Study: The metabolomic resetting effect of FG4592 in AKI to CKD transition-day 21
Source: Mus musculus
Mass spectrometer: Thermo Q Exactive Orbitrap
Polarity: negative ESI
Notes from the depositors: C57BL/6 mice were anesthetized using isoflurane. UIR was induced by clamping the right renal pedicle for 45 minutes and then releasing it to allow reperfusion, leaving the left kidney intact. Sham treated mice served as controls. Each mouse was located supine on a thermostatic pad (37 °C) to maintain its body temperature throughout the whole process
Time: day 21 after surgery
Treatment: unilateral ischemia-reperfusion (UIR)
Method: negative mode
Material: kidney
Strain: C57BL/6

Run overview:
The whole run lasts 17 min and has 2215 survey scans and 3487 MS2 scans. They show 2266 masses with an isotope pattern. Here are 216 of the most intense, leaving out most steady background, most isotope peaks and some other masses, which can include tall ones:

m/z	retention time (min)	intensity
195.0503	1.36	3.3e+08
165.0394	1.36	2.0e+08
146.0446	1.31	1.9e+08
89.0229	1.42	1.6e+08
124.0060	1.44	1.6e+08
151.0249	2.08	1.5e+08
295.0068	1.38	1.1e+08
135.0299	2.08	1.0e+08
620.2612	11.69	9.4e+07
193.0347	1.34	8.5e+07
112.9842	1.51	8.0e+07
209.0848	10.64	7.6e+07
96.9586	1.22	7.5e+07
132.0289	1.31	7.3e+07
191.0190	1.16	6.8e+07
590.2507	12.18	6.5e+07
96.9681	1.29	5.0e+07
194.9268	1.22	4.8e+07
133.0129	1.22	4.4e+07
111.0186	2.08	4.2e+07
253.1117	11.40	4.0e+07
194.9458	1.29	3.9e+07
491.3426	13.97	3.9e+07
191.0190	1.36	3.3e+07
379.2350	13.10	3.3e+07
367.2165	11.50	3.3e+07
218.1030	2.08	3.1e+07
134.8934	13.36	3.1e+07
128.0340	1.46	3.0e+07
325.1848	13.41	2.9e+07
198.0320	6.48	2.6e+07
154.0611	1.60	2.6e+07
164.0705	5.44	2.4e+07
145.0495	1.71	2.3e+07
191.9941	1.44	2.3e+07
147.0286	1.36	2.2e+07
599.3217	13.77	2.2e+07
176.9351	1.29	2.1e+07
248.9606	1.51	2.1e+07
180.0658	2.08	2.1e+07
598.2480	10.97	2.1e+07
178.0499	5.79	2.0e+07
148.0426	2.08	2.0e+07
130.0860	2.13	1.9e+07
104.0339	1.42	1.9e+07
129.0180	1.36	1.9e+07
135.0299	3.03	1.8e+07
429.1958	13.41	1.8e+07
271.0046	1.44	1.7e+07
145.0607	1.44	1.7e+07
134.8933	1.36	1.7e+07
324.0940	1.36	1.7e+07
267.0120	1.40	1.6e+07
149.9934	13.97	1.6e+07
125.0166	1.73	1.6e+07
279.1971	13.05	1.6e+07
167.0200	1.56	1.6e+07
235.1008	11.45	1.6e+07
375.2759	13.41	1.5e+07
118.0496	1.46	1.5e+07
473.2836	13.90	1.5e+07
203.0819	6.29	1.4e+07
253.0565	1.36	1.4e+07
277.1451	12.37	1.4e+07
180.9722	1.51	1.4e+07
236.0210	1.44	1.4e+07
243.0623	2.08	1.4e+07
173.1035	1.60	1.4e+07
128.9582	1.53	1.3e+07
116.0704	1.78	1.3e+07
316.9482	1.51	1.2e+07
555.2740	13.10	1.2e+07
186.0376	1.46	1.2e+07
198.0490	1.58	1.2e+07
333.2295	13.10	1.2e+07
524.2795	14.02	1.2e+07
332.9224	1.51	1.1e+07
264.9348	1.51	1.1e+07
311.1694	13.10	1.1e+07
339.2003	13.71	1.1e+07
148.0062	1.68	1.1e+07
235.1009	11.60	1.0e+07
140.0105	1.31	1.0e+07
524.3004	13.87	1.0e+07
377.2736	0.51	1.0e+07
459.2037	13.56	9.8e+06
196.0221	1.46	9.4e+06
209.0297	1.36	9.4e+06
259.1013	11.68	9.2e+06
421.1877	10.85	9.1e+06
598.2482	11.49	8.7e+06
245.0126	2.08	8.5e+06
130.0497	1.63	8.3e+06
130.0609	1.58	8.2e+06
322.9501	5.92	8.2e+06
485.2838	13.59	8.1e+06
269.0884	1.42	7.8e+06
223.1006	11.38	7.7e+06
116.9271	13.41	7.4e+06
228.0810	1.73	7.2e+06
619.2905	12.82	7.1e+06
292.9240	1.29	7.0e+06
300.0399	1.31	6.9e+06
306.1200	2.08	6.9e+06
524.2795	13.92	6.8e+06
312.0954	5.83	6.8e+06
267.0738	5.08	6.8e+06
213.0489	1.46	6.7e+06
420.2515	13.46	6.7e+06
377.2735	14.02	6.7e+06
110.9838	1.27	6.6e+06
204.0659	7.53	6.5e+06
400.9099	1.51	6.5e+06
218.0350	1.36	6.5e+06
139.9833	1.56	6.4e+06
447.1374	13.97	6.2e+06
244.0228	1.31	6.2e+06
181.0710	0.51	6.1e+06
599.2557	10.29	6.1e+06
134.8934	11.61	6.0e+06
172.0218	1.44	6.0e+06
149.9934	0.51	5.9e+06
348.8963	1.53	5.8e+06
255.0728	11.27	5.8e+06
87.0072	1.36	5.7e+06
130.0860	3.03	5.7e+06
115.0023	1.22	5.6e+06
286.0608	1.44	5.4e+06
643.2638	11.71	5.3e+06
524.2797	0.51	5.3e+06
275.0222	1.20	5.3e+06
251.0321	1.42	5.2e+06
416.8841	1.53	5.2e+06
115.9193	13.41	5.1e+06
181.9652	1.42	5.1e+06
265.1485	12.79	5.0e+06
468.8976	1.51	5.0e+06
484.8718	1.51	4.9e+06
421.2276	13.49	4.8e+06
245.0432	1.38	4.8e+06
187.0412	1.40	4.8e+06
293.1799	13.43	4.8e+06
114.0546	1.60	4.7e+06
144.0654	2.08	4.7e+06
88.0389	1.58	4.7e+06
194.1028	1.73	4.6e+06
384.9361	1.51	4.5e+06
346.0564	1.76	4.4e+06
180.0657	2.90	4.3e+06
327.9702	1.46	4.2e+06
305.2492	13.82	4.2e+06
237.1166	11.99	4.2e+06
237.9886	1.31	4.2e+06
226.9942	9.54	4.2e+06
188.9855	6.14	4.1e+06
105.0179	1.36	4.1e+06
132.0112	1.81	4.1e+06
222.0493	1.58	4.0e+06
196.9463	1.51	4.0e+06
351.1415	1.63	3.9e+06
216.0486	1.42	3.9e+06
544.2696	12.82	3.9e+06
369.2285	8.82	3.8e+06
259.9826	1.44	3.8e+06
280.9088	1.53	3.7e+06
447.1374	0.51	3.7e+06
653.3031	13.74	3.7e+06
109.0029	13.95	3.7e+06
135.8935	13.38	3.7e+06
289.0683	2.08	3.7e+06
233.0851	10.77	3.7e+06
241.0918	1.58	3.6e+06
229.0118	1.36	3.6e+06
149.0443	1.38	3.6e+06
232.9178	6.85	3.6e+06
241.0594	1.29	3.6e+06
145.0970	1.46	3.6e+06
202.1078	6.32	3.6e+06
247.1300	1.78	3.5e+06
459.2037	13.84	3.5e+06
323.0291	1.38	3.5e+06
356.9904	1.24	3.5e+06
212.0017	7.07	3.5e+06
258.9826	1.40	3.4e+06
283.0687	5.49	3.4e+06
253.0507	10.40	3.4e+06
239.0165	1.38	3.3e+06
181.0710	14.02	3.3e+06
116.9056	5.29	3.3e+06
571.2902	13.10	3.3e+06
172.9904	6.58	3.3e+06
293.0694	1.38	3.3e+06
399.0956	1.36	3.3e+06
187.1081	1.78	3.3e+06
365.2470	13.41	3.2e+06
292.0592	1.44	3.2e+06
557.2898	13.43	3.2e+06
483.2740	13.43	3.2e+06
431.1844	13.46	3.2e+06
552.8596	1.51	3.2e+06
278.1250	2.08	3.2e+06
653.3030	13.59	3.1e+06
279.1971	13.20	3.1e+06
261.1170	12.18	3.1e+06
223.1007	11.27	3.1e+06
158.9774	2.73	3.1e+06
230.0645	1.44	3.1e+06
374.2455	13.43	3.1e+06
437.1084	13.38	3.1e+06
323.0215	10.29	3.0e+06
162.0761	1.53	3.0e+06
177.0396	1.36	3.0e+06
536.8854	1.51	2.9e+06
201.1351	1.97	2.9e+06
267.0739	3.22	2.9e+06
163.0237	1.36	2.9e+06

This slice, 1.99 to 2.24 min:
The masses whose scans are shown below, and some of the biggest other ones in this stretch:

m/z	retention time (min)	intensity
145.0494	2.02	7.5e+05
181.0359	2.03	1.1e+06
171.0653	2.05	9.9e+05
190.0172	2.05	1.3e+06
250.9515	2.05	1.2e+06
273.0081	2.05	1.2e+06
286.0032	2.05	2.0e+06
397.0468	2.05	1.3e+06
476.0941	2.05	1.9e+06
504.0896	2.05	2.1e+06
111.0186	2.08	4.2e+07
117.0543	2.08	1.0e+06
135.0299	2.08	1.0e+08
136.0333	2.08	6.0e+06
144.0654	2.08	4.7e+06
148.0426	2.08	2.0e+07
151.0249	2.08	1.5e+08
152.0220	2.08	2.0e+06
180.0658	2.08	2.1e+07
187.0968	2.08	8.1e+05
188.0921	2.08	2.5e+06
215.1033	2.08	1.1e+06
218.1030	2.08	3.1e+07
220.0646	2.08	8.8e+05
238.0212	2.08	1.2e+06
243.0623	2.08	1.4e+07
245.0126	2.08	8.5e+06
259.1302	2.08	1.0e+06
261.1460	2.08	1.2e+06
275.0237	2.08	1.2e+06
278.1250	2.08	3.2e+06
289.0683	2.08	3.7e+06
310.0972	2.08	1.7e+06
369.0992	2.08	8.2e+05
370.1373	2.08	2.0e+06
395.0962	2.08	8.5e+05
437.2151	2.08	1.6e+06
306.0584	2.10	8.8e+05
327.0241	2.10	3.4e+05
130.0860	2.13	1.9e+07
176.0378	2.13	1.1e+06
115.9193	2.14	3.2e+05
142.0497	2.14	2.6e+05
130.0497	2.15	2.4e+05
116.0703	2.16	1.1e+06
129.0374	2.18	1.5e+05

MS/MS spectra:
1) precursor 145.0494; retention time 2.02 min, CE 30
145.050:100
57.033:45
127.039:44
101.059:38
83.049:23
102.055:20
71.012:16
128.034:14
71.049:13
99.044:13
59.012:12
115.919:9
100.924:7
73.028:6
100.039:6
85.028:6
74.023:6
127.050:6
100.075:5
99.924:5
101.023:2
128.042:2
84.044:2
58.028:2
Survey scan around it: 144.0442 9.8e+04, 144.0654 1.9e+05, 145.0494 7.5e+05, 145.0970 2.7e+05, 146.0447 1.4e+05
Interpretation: Ion formula C6H9O4-; adduct and structure open.
Annotated peaks:
  145.050 precursor
  127.039 C6H7O3- (H2O lost)
  101.059 C5H9O2- (CO2 lost)
  101.023 C4H5O3- (C2H4O lost)
  99.044 C5H7O2- (CH2O2 lost)
  85.028 C4H5O2- (C2H4O2 lost)
  83.049 C5H7O- (CH2O3 lost)
  73.028 C3H5O2- (C3H4O2 lost)
  71.049 C4H7O- (C2H2O3 lost)
  71.012 C3H3O2- (C3H6O2 lost)
  59.012 C2H3O2- (C4H6O2 lost)
  57.033 C3H5O- (C3H4O3 lost)

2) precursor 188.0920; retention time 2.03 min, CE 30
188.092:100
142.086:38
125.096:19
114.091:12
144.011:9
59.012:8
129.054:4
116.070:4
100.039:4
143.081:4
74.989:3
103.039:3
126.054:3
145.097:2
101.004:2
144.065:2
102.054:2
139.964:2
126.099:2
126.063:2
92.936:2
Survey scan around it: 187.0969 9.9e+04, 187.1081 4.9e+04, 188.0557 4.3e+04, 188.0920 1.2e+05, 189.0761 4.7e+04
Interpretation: Ion formula C8H14NO4-; adduct and structure open.
Annotated peaks:
  188.092 precursor
  144.065 C6H10NO3- (C2H4O lost)
  142.086 C7H12NO2- (CH2O2 lost)
  129.054 C6H9O3- (C2H5NO lost)
  126.054 C6H8NO2- (C2H6O2 lost)
  116.070 C5H10NO2- (C3H4O2 lost)
  114.091 C6H12NO- (C2H2O3 lost)
  103.039 C4H7O3- (C4H7NO lost)
  102.054 C4H8NO2- (C4H6O2 lost)
  100.039 C4H6NO2- (C4H8O2 lost)
  59.012 C2H3O2-

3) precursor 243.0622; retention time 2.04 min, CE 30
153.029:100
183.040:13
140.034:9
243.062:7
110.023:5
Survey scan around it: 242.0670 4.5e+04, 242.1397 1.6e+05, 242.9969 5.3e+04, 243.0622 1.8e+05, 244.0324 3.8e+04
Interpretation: Putatively Pseudouridine (C9H12N2O6, [M-H]-): O=c1[nH]cc(C2OC(CO)C(O)C2O)c(=O)[nH]1.
Annotated peaks:
  243.062 precursor
  183.040 C7H7N2O4- (C2H4O2 lost)
  153.029 C6H5N2O3- (C3H6O3 lost)
  140.034 C6H6NO3-
  110.023 C5H4NO2-

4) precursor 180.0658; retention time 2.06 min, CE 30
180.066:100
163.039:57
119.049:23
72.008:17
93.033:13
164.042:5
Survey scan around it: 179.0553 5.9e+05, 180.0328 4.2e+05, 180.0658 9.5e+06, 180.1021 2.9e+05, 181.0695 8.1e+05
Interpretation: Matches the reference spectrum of Tyrosine. Formula C9H11NO3, ion [M-H]-, structure NC(Cc1ccc(O)cc1)C(=O)O.
Annotated peaks:
  180.066 precursor
  163.039 C9H7O3- (NH3 lost)
  119.049 C8H7O- (CH3NO2 lost)
  93.033 C6H5O- (*c1ccc(O)cc1)
  72.008 C2H2NO2-

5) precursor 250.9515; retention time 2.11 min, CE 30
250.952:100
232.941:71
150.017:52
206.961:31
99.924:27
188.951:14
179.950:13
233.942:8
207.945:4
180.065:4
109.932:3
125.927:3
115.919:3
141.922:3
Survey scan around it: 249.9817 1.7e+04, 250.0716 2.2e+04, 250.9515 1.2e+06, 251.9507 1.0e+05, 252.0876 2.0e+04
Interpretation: Reads as inorganic or metal-containing ion.

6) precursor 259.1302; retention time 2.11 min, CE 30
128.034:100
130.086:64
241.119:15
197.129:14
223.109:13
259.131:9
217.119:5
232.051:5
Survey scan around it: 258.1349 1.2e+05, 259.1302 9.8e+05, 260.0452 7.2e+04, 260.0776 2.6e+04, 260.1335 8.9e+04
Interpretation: Ion formula C11H19N2O5-; adduct and structure open. A better scan would help confirm this.
Annotated peaks:
  241.119 C11H17N2O4- (H2O lost)
  223.109 C11H15N2O3- (2 H2O lost)
  217.119 C9H17N2O4- (C2H2O lost)
  197.129 C10H17N2O2- (CH2O3 lost)
  130.086 C6H12NO2-
  128.034 C5H6NO3-

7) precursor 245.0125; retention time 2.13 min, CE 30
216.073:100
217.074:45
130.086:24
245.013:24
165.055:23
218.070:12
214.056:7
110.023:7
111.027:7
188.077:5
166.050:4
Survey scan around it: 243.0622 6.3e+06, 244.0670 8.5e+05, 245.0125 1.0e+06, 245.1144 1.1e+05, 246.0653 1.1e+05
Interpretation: Ion formula C9H9O6S-; adduct and structure open. A better scan would help confirm this. Some main peaks are unassigned, so the spectrum may be mixed.

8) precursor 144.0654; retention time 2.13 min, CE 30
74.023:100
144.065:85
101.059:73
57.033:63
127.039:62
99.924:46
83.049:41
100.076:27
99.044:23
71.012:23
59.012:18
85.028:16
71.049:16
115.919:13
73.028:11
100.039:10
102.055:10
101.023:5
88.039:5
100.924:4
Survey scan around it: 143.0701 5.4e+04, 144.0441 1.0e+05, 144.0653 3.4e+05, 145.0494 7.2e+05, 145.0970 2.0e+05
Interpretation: Ion formula probably C6H10NO3-.
Annotated peaks:
  144.065 precursor
  127.039 C6H7O3- (NH3 lost)
  102.055 C4H8NO2- (C2H2O lost)
  101.059 C5H9O2- (HNCO lost)
  101.023 C4H5O3- (C2H5N lost)
  100.076 C5H10NO- (CO2 lost)
  100.039 C4H6NO2- (C2H4O lost)
  99.044 C5H7O2- (CH3NO lost)
  88.039 C3H6NO2- (C3H4O lost)
  85.028 C4H5O2- (C2H5NO lost)
  83.049 C5H7O- (CH3NO2 lost)
  74.023 C2H4NO2- (C4H6O lost)
  73.028 C3H5O2- (C3H5NO lost)
  71.049 C4H7O- (C2H3NO2 lost)
  71.012 C3H3O2- (C3H7NO lost)
  59.012 C2H3O2- (C4H7NO lost)
  57.033 C3H5O- (C3H5NO2 lost)

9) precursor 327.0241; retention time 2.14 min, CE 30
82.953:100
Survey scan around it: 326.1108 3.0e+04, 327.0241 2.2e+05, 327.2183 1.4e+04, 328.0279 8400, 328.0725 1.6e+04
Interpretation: Reads as inorganic or metal-containing ion.

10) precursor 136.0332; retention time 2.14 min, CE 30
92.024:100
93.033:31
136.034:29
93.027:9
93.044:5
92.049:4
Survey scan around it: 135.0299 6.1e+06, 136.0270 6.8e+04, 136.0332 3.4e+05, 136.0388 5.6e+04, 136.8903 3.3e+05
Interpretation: Ion formula C5H3N4O-; adduct and structure open. Class: Imidazopyrimidines. What was isolated is the M+1 isotope of that ion.

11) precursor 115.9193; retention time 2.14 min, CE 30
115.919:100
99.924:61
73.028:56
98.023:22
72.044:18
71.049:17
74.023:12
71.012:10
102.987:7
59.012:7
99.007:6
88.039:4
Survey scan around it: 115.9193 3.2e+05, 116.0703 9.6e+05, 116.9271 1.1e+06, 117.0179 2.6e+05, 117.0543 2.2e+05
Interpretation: Formula: undetermined. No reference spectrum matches. The spectrum may be mixed.

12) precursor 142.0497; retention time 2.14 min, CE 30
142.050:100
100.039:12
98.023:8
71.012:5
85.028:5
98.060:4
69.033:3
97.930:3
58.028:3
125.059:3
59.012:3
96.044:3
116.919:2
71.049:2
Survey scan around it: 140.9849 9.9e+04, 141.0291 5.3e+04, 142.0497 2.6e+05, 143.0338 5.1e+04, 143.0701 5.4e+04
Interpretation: Ion formula probably C6H8NO3-.
Annotated peaks:
  142.050 precursor
  100.039 C4H6NO2- (C2H2O lost)
  98.060 C5H8NO- (CO2 lost)
  98.023 C4H4NO2- (C2H4O lost)
  96.044 C5H6NO- (CH2O2 lost)
  85.028 C4H5O2- (C2H3NO lost)
  71.049 C4H7O- (C2HNO2 lost)
  71.012 C3H3O2- (C3H5NO lost)
  69.033 C4H5O- (C2H3NO2 lost)
  59.012 C2H3O2- (C4H5NO lost)
  58.028 C2H4NO- (C4H4O2 lost)

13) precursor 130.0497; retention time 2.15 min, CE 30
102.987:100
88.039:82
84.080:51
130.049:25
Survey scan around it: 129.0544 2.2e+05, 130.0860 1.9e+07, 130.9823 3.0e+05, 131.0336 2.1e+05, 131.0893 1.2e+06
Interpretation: Ion formula probably C5H8NO3-. The spectrum may be mixed.

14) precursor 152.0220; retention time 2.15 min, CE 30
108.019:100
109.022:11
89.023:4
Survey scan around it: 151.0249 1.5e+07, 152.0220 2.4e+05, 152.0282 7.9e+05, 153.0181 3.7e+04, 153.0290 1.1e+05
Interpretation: Ion formula probably C4H2N5O2-. The spectrum may be mixed.

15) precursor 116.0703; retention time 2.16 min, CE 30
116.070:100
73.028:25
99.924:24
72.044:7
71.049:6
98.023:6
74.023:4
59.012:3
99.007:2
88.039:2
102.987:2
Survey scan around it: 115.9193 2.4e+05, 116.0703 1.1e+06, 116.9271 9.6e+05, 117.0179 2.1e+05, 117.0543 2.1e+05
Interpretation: Tentatively VALINE, CC(C)C(N)C(=O)O or a related isomer (C5H11NO2, [M-H]-).
Annotated peaks:
  116.070 precursor
  88.039 C3H6NO2- (C2H4 lost)
  74.023 C2H4NO2- (C3H6 lost)
  73.028 C3H5O2- (C2H5N lost)
  72.044 C3H6NO- (C2H4O lost)
  71.049 C4H7O- (CH3NO lost)
  59.012 C2H3O2- (C3H7N lost)
Possible structures for C5H11NO2 [M-H]- (probability):
  VALINE, CC(C)C(N)C(=O)O, p=26%
  Norvaline, CCCC(N)C(=O)O, p=3%
  other, p=71%

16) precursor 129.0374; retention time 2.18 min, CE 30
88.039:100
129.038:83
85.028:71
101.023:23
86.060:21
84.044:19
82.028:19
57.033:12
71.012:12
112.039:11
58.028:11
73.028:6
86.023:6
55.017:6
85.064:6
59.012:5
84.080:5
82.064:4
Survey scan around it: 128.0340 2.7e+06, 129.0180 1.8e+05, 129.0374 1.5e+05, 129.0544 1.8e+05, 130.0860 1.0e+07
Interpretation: C5H6NO3-; most likely C5H7NO3 as [M-H]-. No structure assigned. What was isolated is the M+1 isotope of that ion. The spectrum may be mixed.

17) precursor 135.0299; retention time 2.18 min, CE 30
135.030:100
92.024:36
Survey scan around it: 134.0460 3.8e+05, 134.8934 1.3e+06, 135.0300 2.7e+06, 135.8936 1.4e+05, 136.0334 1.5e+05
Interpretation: Ion formula C5H3N4O-; adduct and structure open.
Annotated peaks:
  135.030 precursor
  92.024 C4H2N3- (HNCO lost)

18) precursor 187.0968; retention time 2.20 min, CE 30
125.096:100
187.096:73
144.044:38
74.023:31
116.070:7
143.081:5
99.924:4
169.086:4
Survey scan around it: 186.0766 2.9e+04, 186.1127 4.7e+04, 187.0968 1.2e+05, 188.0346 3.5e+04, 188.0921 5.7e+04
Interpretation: Tentatively Azelaic acid, O=C(O)CCCCCCCC(=O)O or a related isomer (C9H16O4, [M-H]-).
Annotated peaks:
  187.096 precursor
  169.086 C9H13O3- (H2O lost)
  125.096 C8H13O- (CH2O3 lost)
Possible structures for C9H16O4 [M-H]- (probability):
  Azelaic acid, O=C(O)CCCCCCCC(=O)O, p=30%
  3,4-dimethylheptanedioic acid, CC(CCC(=O)O)C(C)CC(=O)O, p=10%
  3,5-dimethylheptanedioic acid, CC(CC(=O)O)CC(C)CC(=O)O, p=3%
  other, p=57%

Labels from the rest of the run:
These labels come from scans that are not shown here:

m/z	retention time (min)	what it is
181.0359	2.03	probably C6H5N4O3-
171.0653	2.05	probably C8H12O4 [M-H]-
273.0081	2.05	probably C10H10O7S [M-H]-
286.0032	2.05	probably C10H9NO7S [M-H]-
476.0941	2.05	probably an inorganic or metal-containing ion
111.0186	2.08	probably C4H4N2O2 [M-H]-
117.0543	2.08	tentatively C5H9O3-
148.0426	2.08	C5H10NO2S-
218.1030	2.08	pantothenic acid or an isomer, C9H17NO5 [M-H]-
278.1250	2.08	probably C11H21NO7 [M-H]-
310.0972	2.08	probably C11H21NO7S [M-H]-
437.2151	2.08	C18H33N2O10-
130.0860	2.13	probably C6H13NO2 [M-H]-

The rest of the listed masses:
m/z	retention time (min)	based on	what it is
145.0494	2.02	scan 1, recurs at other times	C6H9O4- (perhaps background, or a peak's tail)
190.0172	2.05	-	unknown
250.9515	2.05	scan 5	probably an inorganic or metal-containing ion
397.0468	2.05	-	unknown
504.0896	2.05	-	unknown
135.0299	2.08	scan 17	C5H3N4O-
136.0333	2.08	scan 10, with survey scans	probably an isotope peak of 135.0299
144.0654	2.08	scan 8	tentatively C6H10NO3-
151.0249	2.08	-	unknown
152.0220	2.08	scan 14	tentatively C4H2N5O2- (the spectrum may be mixed)
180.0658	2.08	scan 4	putatively Tyrosine, C9H11NO3 [M-H]-
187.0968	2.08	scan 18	tentatively Azelaic acid or an isomer, C9H16O4 [M-H]-
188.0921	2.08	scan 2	C8H14NO4-
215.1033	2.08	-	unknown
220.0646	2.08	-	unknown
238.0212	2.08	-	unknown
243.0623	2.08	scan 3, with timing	putatively Pseudouridine, C9H12N2O6 [M-H]-, though it may just be [M+NO3]- of the molecule that gives 180.0658 (putatively Tyrosine)
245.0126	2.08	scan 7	probably C9H9O6S- (the spectrum may be mixed)
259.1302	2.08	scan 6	probably C11H19N2O5-
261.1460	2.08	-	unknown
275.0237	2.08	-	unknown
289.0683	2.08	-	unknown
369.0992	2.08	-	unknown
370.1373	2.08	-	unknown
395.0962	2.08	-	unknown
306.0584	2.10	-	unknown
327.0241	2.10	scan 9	probably an inorganic or metal-containing ion
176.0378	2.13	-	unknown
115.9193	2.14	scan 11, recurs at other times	unknown (perhaps background, or a peak's tail)
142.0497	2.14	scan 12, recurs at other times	tentatively C6H8NO3- (perhaps background, or a peak's tail)
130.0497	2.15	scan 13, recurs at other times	tentatively C5H8NO3- (the spectrum may be mixed) (perhaps background, or a peak's tail)
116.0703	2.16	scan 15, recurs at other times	tentatively VALINE or an isomer, C5H11NO2 [M-H]- (perhaps background, or a peak's tail)
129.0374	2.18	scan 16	perhaps an isotope peak of C5H6NO3-